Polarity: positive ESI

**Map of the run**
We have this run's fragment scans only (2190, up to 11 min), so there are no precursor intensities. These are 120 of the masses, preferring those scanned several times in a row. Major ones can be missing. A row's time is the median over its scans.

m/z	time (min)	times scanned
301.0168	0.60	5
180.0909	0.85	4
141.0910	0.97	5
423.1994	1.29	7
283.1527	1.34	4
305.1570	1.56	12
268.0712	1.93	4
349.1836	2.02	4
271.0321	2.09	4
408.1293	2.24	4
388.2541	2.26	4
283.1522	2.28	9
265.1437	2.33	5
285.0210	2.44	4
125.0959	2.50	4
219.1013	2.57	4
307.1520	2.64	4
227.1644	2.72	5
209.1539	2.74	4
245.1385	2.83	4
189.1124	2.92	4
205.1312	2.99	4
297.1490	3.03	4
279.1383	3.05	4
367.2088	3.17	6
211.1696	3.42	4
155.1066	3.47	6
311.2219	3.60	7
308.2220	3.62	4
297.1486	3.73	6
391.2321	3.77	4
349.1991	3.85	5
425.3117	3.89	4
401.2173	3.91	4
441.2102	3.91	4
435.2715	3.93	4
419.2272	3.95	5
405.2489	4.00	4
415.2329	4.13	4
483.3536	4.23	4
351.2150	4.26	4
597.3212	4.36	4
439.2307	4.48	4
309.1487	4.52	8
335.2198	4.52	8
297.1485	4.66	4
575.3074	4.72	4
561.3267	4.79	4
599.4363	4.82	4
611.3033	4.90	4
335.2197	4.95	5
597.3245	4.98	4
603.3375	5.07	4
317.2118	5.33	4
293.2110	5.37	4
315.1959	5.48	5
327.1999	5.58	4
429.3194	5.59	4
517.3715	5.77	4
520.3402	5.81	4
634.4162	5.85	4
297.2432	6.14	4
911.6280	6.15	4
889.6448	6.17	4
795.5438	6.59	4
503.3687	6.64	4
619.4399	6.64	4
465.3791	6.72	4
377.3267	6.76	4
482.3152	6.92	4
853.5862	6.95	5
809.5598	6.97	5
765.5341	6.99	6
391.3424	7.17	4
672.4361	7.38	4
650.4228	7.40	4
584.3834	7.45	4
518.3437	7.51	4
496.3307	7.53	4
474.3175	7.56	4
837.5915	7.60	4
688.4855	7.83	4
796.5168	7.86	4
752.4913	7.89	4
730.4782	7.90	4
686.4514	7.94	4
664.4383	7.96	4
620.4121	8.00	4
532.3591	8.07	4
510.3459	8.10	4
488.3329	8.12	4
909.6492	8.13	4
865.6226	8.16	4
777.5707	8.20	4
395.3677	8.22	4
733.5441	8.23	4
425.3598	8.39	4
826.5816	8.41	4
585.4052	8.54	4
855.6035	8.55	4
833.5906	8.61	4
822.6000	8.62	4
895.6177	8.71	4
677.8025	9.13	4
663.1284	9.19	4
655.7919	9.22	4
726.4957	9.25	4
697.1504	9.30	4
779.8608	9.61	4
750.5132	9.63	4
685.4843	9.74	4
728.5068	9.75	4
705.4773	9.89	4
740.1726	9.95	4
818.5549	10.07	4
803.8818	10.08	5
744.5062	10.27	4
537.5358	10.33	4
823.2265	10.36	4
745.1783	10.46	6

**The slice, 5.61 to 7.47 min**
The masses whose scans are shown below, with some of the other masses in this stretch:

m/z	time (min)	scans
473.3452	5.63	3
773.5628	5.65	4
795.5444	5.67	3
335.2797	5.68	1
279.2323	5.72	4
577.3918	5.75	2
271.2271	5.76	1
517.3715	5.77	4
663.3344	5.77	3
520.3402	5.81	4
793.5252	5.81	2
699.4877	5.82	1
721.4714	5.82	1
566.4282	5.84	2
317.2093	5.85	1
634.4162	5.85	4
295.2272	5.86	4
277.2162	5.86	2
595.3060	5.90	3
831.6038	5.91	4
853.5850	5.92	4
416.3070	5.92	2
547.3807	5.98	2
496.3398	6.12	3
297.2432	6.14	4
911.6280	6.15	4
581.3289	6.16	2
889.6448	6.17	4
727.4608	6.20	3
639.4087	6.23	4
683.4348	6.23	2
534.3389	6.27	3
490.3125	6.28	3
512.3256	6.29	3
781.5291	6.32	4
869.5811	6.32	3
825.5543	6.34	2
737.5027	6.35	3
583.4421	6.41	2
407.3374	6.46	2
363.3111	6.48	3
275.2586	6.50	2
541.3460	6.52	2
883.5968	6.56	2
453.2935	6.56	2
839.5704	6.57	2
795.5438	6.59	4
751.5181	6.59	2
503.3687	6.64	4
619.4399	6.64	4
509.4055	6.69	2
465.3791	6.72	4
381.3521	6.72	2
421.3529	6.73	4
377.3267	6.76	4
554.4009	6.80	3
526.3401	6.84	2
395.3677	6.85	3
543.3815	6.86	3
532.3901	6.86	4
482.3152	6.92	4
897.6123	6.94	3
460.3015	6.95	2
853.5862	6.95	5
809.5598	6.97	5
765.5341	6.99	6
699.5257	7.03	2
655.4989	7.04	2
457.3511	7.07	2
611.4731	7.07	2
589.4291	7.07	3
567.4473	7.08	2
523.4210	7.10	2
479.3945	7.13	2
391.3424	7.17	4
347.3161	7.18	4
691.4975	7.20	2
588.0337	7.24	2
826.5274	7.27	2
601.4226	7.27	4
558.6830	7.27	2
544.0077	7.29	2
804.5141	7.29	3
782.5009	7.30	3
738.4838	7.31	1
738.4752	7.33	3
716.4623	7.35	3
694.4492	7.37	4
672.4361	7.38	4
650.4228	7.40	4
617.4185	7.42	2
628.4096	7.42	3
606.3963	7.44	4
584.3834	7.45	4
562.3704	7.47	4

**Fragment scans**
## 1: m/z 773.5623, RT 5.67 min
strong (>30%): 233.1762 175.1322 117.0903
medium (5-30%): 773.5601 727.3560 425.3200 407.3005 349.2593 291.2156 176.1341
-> Tentatively CC(O)COC(C)COC(C)COC(C)COC(C)COC(C)COC(C)COC(C)COC(C)COC(C)COC(C)COC(C)COC(C)CO (C39H80O14, [M+H]+). Estimated probability 0.68.
Peak formulas, by exact mass:
m/z 117.0903 C6H13O2+
m/z 175.1322 C9H19O3+
m/z 291.2156 C15H31O5+
m/z 407.3005 C21H43O7+
m/z 425.3200 C32H41+
m/z 773.5601 C39H81O14+ precursor
Structure candidates for C39H80O14 [M+H]+, most likely first:
CC(O)COC(C)COC(C)COC(C)COC(C)COC(C)COC(C)COC(C)COC(C)COC(C)COC(C)COC(C)COC(C)CO (0.68)
other (0.32)

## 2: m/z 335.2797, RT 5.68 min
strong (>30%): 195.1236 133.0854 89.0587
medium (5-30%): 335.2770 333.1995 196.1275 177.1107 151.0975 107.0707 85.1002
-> Ion formula probably C18H39O5+. A better scan would help confirm this.

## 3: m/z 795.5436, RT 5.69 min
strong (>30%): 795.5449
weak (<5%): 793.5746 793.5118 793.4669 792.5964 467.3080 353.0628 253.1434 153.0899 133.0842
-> Elutes with scan 1, and together they fit one molecule, C39H80O14, as [M+H]+ there and [M+Na]+ here. So this ion is probably C39H80NaO14+.

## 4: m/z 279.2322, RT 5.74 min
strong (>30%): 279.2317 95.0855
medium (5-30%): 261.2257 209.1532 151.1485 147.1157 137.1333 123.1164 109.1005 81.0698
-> Probably FA 18:3, C18H30O2, as [M+H]+. Estimated probability 0.81.
Peak formulas, by exact mass:
m/z 81.0698 C6H9+ (loss of C12H22O2)
m/z 95.0855 C7H11+ (loss of C11H20O2)
m/z 109.1005 C8H13+ (loss of C10H18O2)
m/z 123.1164 C9H15+ (loss of C9H16O2)
m/z 147.1157 C11H15+ (loss of C7H16O2)
m/z 151.1485 C11H19+ (loss of C7H12O2)
m/z 209.1532 C13H21O2+ (loss of C5H10)
m/z 279.2317 C18H31O2+ precursor

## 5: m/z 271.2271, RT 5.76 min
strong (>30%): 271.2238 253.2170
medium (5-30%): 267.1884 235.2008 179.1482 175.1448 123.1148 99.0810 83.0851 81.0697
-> Neutral losses: H2O to 253.2170. Low-mass fragments fit 83.0851 C6H11+, 81.0697 C6H9+. No formula scored well. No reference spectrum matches.

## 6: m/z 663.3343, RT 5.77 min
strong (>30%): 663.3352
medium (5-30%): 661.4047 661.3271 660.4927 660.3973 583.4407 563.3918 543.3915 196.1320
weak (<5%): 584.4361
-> No formula scored well. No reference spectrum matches.

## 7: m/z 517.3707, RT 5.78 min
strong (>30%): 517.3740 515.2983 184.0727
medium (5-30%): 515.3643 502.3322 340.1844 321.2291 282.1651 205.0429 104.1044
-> No formula scored well. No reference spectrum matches.

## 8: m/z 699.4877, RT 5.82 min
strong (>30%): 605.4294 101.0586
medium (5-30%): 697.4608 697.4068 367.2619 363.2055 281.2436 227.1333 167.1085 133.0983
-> Ion formula probably C35H71O13+. A better scan would help confirm this.

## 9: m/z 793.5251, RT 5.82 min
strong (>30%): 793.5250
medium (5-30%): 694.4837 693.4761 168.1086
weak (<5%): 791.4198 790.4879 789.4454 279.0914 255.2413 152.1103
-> No formula scored well. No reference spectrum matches.

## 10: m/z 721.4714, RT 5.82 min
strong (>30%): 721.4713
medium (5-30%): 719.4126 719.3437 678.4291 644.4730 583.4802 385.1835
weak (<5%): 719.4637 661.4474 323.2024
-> Ion formula probably C35H70NaO13+. Another ion of the same compound would help confirm this.

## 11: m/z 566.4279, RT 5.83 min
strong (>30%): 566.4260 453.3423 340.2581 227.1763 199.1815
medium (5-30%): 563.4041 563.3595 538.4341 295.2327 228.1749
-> Ion formula probably C30H56N5O5+.

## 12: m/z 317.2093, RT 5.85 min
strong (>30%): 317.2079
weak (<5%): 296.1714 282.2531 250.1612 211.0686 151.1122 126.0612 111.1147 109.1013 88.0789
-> Ion formula probably C18H30NaO3+. A better scan would help confirm this.

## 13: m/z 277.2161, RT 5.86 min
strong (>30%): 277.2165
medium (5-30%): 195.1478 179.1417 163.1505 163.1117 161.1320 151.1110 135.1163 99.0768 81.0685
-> Ion formula C18H29O2+; adduct and structure open.

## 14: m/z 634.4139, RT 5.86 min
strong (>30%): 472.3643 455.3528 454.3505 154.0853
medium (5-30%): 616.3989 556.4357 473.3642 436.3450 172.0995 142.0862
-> Neutral losses: C6H12O6 to 454.3505. Low-mass fragments fit 142.0862 C7H12NO2+. No formula scored well. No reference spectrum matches.

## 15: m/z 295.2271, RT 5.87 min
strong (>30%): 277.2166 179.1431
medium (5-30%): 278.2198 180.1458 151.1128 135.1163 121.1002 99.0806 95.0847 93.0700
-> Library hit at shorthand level: FA 18:3;O | C18H30O3 | [M+H]+. Only the carbons, unsaturation and extra oxygens of the chain are known.
Peak formulas, by exact mass:
m/z 93.0700 C7H9+
m/z 95.0847 C7H11+
m/z 99.0806 C6H11O+ (loss of C12H20O2)
m/z 121.1002 C9H13+ (loss of C9H18O3)
m/z 135.1163 C10H15+ (loss of C8H16O3)
m/z 179.1431 C12H19O+ (loss of C6H12O2)
m/z 277.2166 C18H29O2+ (loss of H2O)

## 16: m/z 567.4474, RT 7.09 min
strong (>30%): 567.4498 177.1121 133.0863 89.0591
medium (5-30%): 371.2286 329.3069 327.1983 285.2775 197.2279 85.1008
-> Low-mass fragments fit 133.0863 C6H13O3+, 89.0591 C4H9O2+, 85.1008 C6H13+. No formula scored well. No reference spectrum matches.

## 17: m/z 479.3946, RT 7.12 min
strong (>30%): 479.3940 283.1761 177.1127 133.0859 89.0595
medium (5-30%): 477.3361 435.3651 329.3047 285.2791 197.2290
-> Ion C26H55O7+, likely [M+H]+ of C26H54O7; structure open. A better scan would help confirm this. Estimated probability 0.75.
Peak formulas, by exact mass:
m/z 285.2791 C18H37O2+ (loss of C8H18O5)
m/z 329.3047 C20H41O3+ (loss of C6H14O4)
m/z 435.3651 C24H51O6+ (loss of C2H4O)
m/z 479.3940 C26H55O7+ precursor
Structure candidates for C26H54O7 [M+H]+, most likely first:
3,6,9,12,15,18-Hexaoxadotriacontan-1-ol, CCCCCCCCCCCCCCOCCOCCOCCOCCOCCOCCO (0.18)
CCCCCCCCCCOCCOCCOCCOCCOCCOCCCCCCO (0.03)
other (0.79)

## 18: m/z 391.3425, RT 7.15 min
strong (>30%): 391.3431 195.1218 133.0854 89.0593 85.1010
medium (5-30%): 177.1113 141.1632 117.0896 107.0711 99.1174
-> [M+H]+ of C22H46O5; a weak lead is 2-[2-[2-(2-tetradecoxyethoxy)ethoxy]ethoxy]ethanol, CCCCCCCCCCCCCCOCCOCCOCCOCCO or something close to it. Estimated probability 0.69. Class: Organooxygen compounds.
Peak formulas, by exact mass:
m/z 85.1010 C6H13+
m/z 99.1174 C7H15+
m/z 141.1632 C10H21+
m/z 195.1218 C8H19O5+ (loss of C14H28)
m/z 391.3431 C22H47O5+ precursor

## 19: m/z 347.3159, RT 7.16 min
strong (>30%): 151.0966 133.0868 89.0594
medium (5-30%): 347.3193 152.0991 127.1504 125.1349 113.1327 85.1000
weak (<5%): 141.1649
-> Ion C20H43O4+, likely [M+H]+ of C20H42O4; structure open. A better scan would help confirm this. Estimated probability 0.88.
Peak formulas, by exact mass:
m/z 85.1000 C6H13+
m/z 113.1327 C8H17+
m/z 151.0966 C6H15O4+ (loss of C14H28)
Structure candidates for C20H42O4 [M+H]+, most likely first:
2-[2-(2-tetradecoxyethoxy)ethoxy]ethanol, CCCCCCCCCCCCCCOCCOCCOCCO (0.35)
2-[2-(2-tetradecan-5-yloxyethoxy)ethoxy]ethanol, CCCCCCCCCC(CCCC)OCCOCCOCCO (0.03)
other (0.62)

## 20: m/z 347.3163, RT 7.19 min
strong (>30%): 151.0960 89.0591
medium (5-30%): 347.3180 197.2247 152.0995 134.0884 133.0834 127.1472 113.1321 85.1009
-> [M+H]+ of C20H42O4; probably 2-[2-(2-tetradecoxyethoxy)ethoxy]ethanol, CCCCCCCCCCCCCCOCCOCCOCCO or a near isomer. Estimated probability 0.71.
Peak formulas, by exact mass:
m/z 85.1009 C6H13+
m/z 113.1321 C8H17+
m/z 127.1472 C9H19+
m/z 151.0960 C6H15O4+ (loss of C14H28)
m/z 347.3180 C20H43O4+ precursor

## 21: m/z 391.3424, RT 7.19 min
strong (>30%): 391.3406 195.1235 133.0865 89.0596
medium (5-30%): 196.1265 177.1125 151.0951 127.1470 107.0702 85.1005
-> Ion C22H47O5+, likely [M+H]+ of C22H46O5; structure open. A better scan would help confirm this. Estimated probability 0.77.
Peak formulas, by exact mass:
m/z 85.1005 C6H13+
m/z 107.0702 C4H11O3+
m/z 127.1470 C9H19+
m/z 391.3406 C22H47O5+ precursor
Structure candidates for C22H46O5 [M+H]+, most likely first:
2-[2-[2-(2-tetradecoxyethoxy)ethoxy]ethoxy]ethanol, CCCCCCCCCCCCCCOCCOCCOCCOCCO (0.27)
2-[2-[2-(2-tetradecan-6-yloxyethoxy)ethoxy]ethoxy]ethanol, CCCCCCCCC(CCCCC)OCCOCCOCCOCCO (0.05)
1-[2-[2-[2-(2-hexoxyethoxy)ethoxy]ethoxy]ethoxy]octane, CCCCCCCCOCCOCCOCCOCCOCCCCCC (0.05)
1-[2-[2-[2-(2-heptoxyethoxy)ethoxy]ethoxy]ethoxy]heptane, CCCCCCCOCCOCCOCCOCCOCCCCCCC (0.04)
2-[2-[2-(2-tetradecan-4-yloxyethoxy)ethoxy]ethoxy]ethanol, CCCCCCCCCCC(CCC)OCCOCCOCCOCCO (0.03)
other (0.56)

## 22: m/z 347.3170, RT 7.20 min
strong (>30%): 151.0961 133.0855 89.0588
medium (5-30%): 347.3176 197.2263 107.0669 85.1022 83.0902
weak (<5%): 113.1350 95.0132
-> [M+H]+ of C20H42O4; probably 2-[2-(2-tetradecoxyethoxy)ethoxy]ethanol, CCCCCCCCCCCCCCOCCOCCOCCO or a near isomer. Estimated probability 0.71.
Peak formulas, by exact mass:
m/z 151.0961 C6H15O4+ (loss of C14H28)
m/z 197.2263 C14H29+ (loss of C6H14O4)
m/z 347.3176 C20H43O4+ precursor

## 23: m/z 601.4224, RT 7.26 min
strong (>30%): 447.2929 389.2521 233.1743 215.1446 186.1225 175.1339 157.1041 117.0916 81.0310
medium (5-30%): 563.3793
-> No formula scored well. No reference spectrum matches.

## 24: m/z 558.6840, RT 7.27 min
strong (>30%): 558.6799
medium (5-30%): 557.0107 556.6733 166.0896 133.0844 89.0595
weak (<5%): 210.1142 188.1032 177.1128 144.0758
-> Low-mass fragments fit 144.0758 C5H10N3O2+, 89.0595 C4H9O2+. No formula scored well. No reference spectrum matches.

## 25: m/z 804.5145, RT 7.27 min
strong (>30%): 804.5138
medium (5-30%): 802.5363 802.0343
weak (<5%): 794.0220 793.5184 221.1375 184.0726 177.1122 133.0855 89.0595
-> Low-mass fragments fit 133.0855 C6H13O3+, 89.0595 C4H9O2+. No formula scored well. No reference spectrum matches.

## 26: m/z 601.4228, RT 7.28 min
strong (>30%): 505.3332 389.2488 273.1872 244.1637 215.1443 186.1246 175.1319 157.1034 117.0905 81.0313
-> No formula scored well. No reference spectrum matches.

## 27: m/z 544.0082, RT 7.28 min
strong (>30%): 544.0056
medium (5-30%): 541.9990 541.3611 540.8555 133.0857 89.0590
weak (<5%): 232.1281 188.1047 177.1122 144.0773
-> Low-mass fragments fit 133.0857 C6H13O3+, 89.0590 C4H9O2+. No formula scored well. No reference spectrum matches.

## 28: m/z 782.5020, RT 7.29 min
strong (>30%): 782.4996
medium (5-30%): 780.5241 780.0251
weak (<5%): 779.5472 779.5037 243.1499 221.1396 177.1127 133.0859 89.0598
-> Low-mass fragments fit 133.0859 C6H13O3+, 89.0598 C4H9O2+. No formula scored well. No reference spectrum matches.

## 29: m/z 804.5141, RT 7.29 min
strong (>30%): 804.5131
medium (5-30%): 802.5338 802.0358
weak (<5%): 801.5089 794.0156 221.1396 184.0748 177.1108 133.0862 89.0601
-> Low-mass fragments fit 133.0862 C6H13O3+, 89.0601 C4H9O2+. No formula scored well. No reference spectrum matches.

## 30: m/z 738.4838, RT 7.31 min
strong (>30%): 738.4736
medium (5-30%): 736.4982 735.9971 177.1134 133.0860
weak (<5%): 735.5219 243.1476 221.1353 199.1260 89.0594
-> Low-mass fragments fit 133.0860 C6H13O3+, 89.0594 C4H9O2+. No formula scored well. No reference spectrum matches.

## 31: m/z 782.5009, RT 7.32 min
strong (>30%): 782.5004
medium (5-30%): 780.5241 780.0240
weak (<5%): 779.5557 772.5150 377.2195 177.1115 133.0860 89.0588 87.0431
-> Low-mass fragments fit 133.0860 C6H13O3+, 89.0588 C4H9O2+. No formula scored well. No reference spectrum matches.

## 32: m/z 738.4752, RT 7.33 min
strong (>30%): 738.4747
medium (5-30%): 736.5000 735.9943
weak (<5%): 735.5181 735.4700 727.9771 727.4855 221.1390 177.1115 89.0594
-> Low-mass fragments fit 89.0594 C4H9O2+. No formula scored well. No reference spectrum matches.

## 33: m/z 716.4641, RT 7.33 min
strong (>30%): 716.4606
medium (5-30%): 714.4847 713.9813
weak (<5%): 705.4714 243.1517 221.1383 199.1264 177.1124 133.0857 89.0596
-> Ion formula probably C34H70NO12S+. A better scan would help confirm this.

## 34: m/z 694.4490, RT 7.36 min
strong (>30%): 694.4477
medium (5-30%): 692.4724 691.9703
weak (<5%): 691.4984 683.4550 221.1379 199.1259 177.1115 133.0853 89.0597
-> Low-mass fragments fit 89.0597 C4H9O2+. No formula scored well. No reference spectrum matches.

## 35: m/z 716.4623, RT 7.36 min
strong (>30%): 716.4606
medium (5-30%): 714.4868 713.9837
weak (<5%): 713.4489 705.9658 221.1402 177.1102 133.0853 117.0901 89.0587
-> Ion formula probably C34H70NO12S+. A better scan would help confirm this.

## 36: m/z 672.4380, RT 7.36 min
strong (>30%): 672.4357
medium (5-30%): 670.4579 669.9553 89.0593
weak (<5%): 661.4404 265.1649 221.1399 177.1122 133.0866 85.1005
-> Low-mass fragments fit 89.0593 C4H9O2+, 85.1005 C6H13+. No formula scored well. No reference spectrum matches.

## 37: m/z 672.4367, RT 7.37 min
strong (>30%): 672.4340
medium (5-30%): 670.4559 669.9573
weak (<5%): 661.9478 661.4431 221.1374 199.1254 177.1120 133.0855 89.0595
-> Low-mass fragments fit 133.0855 C6H13O3+, 89.0595 C4H9O2+. No formula scored well. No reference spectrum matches.

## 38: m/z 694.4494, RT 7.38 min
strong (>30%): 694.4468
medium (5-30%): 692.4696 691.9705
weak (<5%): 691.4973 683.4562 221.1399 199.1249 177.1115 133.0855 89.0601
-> Low-mass fragments fit 133.0855 C6H13O3+, 89.0601 C4H9O2+. No formula scored well. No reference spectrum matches.

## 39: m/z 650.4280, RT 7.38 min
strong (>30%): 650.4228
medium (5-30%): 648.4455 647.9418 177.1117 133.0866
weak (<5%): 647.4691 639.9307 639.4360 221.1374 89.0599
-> Low-mass fragments fit 89.0599 C4H9O2+. No formula scored well. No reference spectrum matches.

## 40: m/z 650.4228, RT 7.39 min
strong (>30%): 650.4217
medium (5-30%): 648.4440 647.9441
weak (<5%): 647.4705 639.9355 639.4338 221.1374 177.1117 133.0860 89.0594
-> Low-mass fragments fit 133.0860 C6H13O3+, 89.0594 C4H9O2+. No formula scored well. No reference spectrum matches.

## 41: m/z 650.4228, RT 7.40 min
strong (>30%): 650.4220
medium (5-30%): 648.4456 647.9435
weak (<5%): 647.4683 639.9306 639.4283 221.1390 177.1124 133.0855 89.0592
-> Low-mass fragments fit 133.0855 C6H13O3+, 89.0592 C4H9O2+. No formula scored well. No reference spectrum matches.

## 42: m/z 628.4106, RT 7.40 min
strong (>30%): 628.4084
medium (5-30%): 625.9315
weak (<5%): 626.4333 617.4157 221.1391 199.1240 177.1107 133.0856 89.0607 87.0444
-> Ion formula probably C30H62NO10S+. A better scan would help confirm this.

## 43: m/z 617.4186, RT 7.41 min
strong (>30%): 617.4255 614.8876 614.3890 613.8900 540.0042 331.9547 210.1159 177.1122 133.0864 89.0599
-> Low-mass fragments fit 89.0599 C4H9O2+. No formula scored well. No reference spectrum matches.

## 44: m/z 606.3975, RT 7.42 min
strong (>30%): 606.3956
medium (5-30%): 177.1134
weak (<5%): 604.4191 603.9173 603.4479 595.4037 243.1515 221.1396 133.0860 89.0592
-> Low-mass fragments fit 133.0860 C6H13O3+, 89.0592 C4H9O2+. No formula scored well. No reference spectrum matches.

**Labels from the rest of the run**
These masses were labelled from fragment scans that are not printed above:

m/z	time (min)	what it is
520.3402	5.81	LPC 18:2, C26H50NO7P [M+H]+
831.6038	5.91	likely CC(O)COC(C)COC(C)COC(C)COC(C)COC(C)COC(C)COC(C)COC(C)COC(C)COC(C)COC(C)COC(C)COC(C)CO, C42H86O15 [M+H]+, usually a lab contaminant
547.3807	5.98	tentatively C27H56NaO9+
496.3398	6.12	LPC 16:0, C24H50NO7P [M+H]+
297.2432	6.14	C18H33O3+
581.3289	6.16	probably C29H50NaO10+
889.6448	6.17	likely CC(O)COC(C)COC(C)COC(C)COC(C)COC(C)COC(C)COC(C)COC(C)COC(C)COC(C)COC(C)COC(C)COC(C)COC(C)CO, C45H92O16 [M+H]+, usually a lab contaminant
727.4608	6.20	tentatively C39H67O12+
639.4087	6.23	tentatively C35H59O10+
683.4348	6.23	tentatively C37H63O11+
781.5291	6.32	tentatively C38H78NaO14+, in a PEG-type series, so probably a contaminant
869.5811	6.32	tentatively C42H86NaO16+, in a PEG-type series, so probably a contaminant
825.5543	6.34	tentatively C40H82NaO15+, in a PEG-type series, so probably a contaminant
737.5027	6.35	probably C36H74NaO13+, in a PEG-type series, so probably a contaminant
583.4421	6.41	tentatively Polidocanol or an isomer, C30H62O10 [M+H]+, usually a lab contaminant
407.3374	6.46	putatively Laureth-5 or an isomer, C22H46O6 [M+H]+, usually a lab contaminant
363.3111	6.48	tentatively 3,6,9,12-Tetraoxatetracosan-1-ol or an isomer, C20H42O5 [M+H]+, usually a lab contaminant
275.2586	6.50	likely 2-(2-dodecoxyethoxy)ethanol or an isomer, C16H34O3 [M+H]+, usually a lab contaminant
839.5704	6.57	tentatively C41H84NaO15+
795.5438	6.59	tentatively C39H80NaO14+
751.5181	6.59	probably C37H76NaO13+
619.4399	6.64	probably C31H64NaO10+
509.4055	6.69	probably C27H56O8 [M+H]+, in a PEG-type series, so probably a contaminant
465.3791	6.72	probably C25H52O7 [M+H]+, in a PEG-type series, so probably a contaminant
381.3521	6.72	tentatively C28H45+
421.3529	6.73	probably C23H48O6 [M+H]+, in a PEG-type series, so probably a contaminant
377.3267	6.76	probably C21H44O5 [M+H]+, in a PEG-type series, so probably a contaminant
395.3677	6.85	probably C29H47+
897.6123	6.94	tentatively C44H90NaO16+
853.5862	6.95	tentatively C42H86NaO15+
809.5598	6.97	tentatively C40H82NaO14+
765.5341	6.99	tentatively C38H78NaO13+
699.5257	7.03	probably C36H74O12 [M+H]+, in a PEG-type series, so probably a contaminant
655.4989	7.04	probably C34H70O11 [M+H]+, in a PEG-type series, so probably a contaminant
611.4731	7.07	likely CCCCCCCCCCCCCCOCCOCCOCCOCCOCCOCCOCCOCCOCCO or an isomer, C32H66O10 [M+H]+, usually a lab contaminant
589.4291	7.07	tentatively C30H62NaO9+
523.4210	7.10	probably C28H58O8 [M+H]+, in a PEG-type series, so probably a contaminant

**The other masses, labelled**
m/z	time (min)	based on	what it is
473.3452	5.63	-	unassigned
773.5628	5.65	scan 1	tentatively CC(O)COC(C)COC(C)COC(C)COC(C)COC(C)COC(C)COC(C)COC(C)COC(C)COC(C)COC(C)COC(C)CO, C39H80O14 [M+H]+, usually a lab contaminant
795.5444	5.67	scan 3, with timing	probably [M+Na]+ of the molecule that gives 773.5628 (C39H80O14), usually a lab contaminant
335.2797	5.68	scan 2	tentatively C18H39O5+
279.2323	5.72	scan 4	likely FA 18:3, C18H30O2 [M+H]+
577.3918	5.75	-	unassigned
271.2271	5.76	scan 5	unassigned
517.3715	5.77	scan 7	unassigned
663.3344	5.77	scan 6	unassigned
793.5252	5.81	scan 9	unassigned
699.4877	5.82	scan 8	tentatively C35H71O13+
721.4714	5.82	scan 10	tentatively C35H70NaO13+
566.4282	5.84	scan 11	tentatively C30H56N5O5+
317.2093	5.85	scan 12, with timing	probably [M+Na]+ of the molecule that gives 295.2272 (putatively FA 18:3;O)
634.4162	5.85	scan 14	unassigned
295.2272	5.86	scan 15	putatively FA 18:3;O, C18H30O3 [M+H]+
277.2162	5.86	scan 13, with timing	probably [M+H-H2O]+ of the molecule that gives 295.2272 (putatively FA 18:3;O)
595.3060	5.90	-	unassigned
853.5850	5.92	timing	probably [M+Na]+ of the molecule that gives 831.6038 (C42H86O15), usually a lab contaminant
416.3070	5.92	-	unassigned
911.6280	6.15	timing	probably [M+Na]+ of the molecule that gives 889.6448 (C45H92O16), usually a lab contaminant
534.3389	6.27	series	probably an ethoxylated polymer, one of a series with steps of C2H4O
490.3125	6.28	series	probably an ethoxylated polymer, one of a series with steps of C2H4O
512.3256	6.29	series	probably an ethoxylated polymer, one of a series with steps of C2H4O
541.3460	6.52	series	probably an ethoxylated polymer, one of a series with steps of C2H4O
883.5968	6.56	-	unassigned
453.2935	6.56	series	probably an ethoxylated polymer, one of a series with steps of C2H4O
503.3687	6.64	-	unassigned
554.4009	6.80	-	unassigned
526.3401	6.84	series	probably an ethoxylated polymer, one of a series with steps of C2H4O
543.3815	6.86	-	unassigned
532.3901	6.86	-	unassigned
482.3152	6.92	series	probably an ethoxylated polymer, one of a series with steps of C2H4O
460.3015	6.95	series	probably an ethoxylated polymer, one of a series with steps of C2H4O
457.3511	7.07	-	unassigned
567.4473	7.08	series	probably an ethoxylated polymer, one of a series with steps of C2H4O
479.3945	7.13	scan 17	probably C26H54O7 [M+H]+, in a PEG-type series, so probably a contaminant
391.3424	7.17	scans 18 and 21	tentatively 2-[2-[2-(2-tetradecoxyethoxy)ethoxy]ethoxy]ethanol or an isomer, C22H46O5 [M+H]+, usually a lab contaminant
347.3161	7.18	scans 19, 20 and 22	likely 2-[2-(2-tetradecoxyethoxy)ethoxy]ethanol or an isomer, C20H42O4 [M+H]+, usually a lab contaminant
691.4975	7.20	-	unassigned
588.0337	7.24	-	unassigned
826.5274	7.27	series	probably an ethoxylated polymer, one of a series with steps of C2H4O
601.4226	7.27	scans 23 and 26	unassigned
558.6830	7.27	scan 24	unassigned
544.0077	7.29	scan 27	unassigned
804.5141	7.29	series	probably an ethoxylated polymer, one of a series with steps of C2H4O
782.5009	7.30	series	probably an ethoxylated polymer, one of a series with steps of C2H4O
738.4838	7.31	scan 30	unassigned
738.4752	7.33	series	probably an ethoxylated polymer, one of a series with steps of C2H4O
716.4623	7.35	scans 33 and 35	tentatively C34H70NO12S+, in a PEG-type series, so probably a contaminant
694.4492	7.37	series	probably an ethoxylated polymer, one of a series with steps of C2H4O
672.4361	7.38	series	probably an ethoxylated polymer, one of a series with steps of C2H4O
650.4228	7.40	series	probably an ethoxylated polymer, one of a series with steps of C2H4O
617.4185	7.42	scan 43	unassigned
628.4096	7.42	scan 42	tentatively C30H62NO10S+, in a PEG-type series, so probably a contaminant
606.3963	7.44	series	probably an ethoxylated polymer, one of a series with steps of C2H4O
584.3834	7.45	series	probably an ethoxylated polymer, one of a series with steps of C2H4O
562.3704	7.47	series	probably an ethoxylated polymer, one of a series with steps of C2H4O

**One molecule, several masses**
- At 5.65 min, 2 masses probably come from one molecule, tentatively CC(O)COC(C)COC(C)COC(C)COC(C)COC(C)COC(C)COC(C)COC(C)COC(C)COC(C)COC(C)COC(C)CO (C39H80O14), usually a lab contaminant: 773.5628 [M+H]+ and 795.5444 [M+Na]+.
- At 5.86 min, 3 masses probably come from one molecule, putatively FA 18:3;O (C18H30O3): 295.2272 [M+H]+, 317.2093 [M+Na]+ and 277.2162 [M+H-H2O]+.
- At 5.91 min, 2 masses probably come from one molecule, likely CC(O)COC(C)COC(C)COC(C)COC(C)COC(C)COC(C)COC(C)COC(C)COC(C)COC(C)COC(C)COC(C)COC(C)CO (C42H86O15), usually a lab contaminant: 831.6038 [M+H]+ and 853.5850 [M+Na]+.
- At 6.17 min, 2 masses probably come from one molecule, likely CC(O)COC(C)COC(C)COC(C)COC(C)COC(C)COC(C)COC(C)COC(C)COC(C)COC(C)COC(C)COC(C)COC(C)COC(C)CO (C45H92O16), usually a lab contaminant: 889.6448 [M+H]+ and 911.6280 [M+Na]+.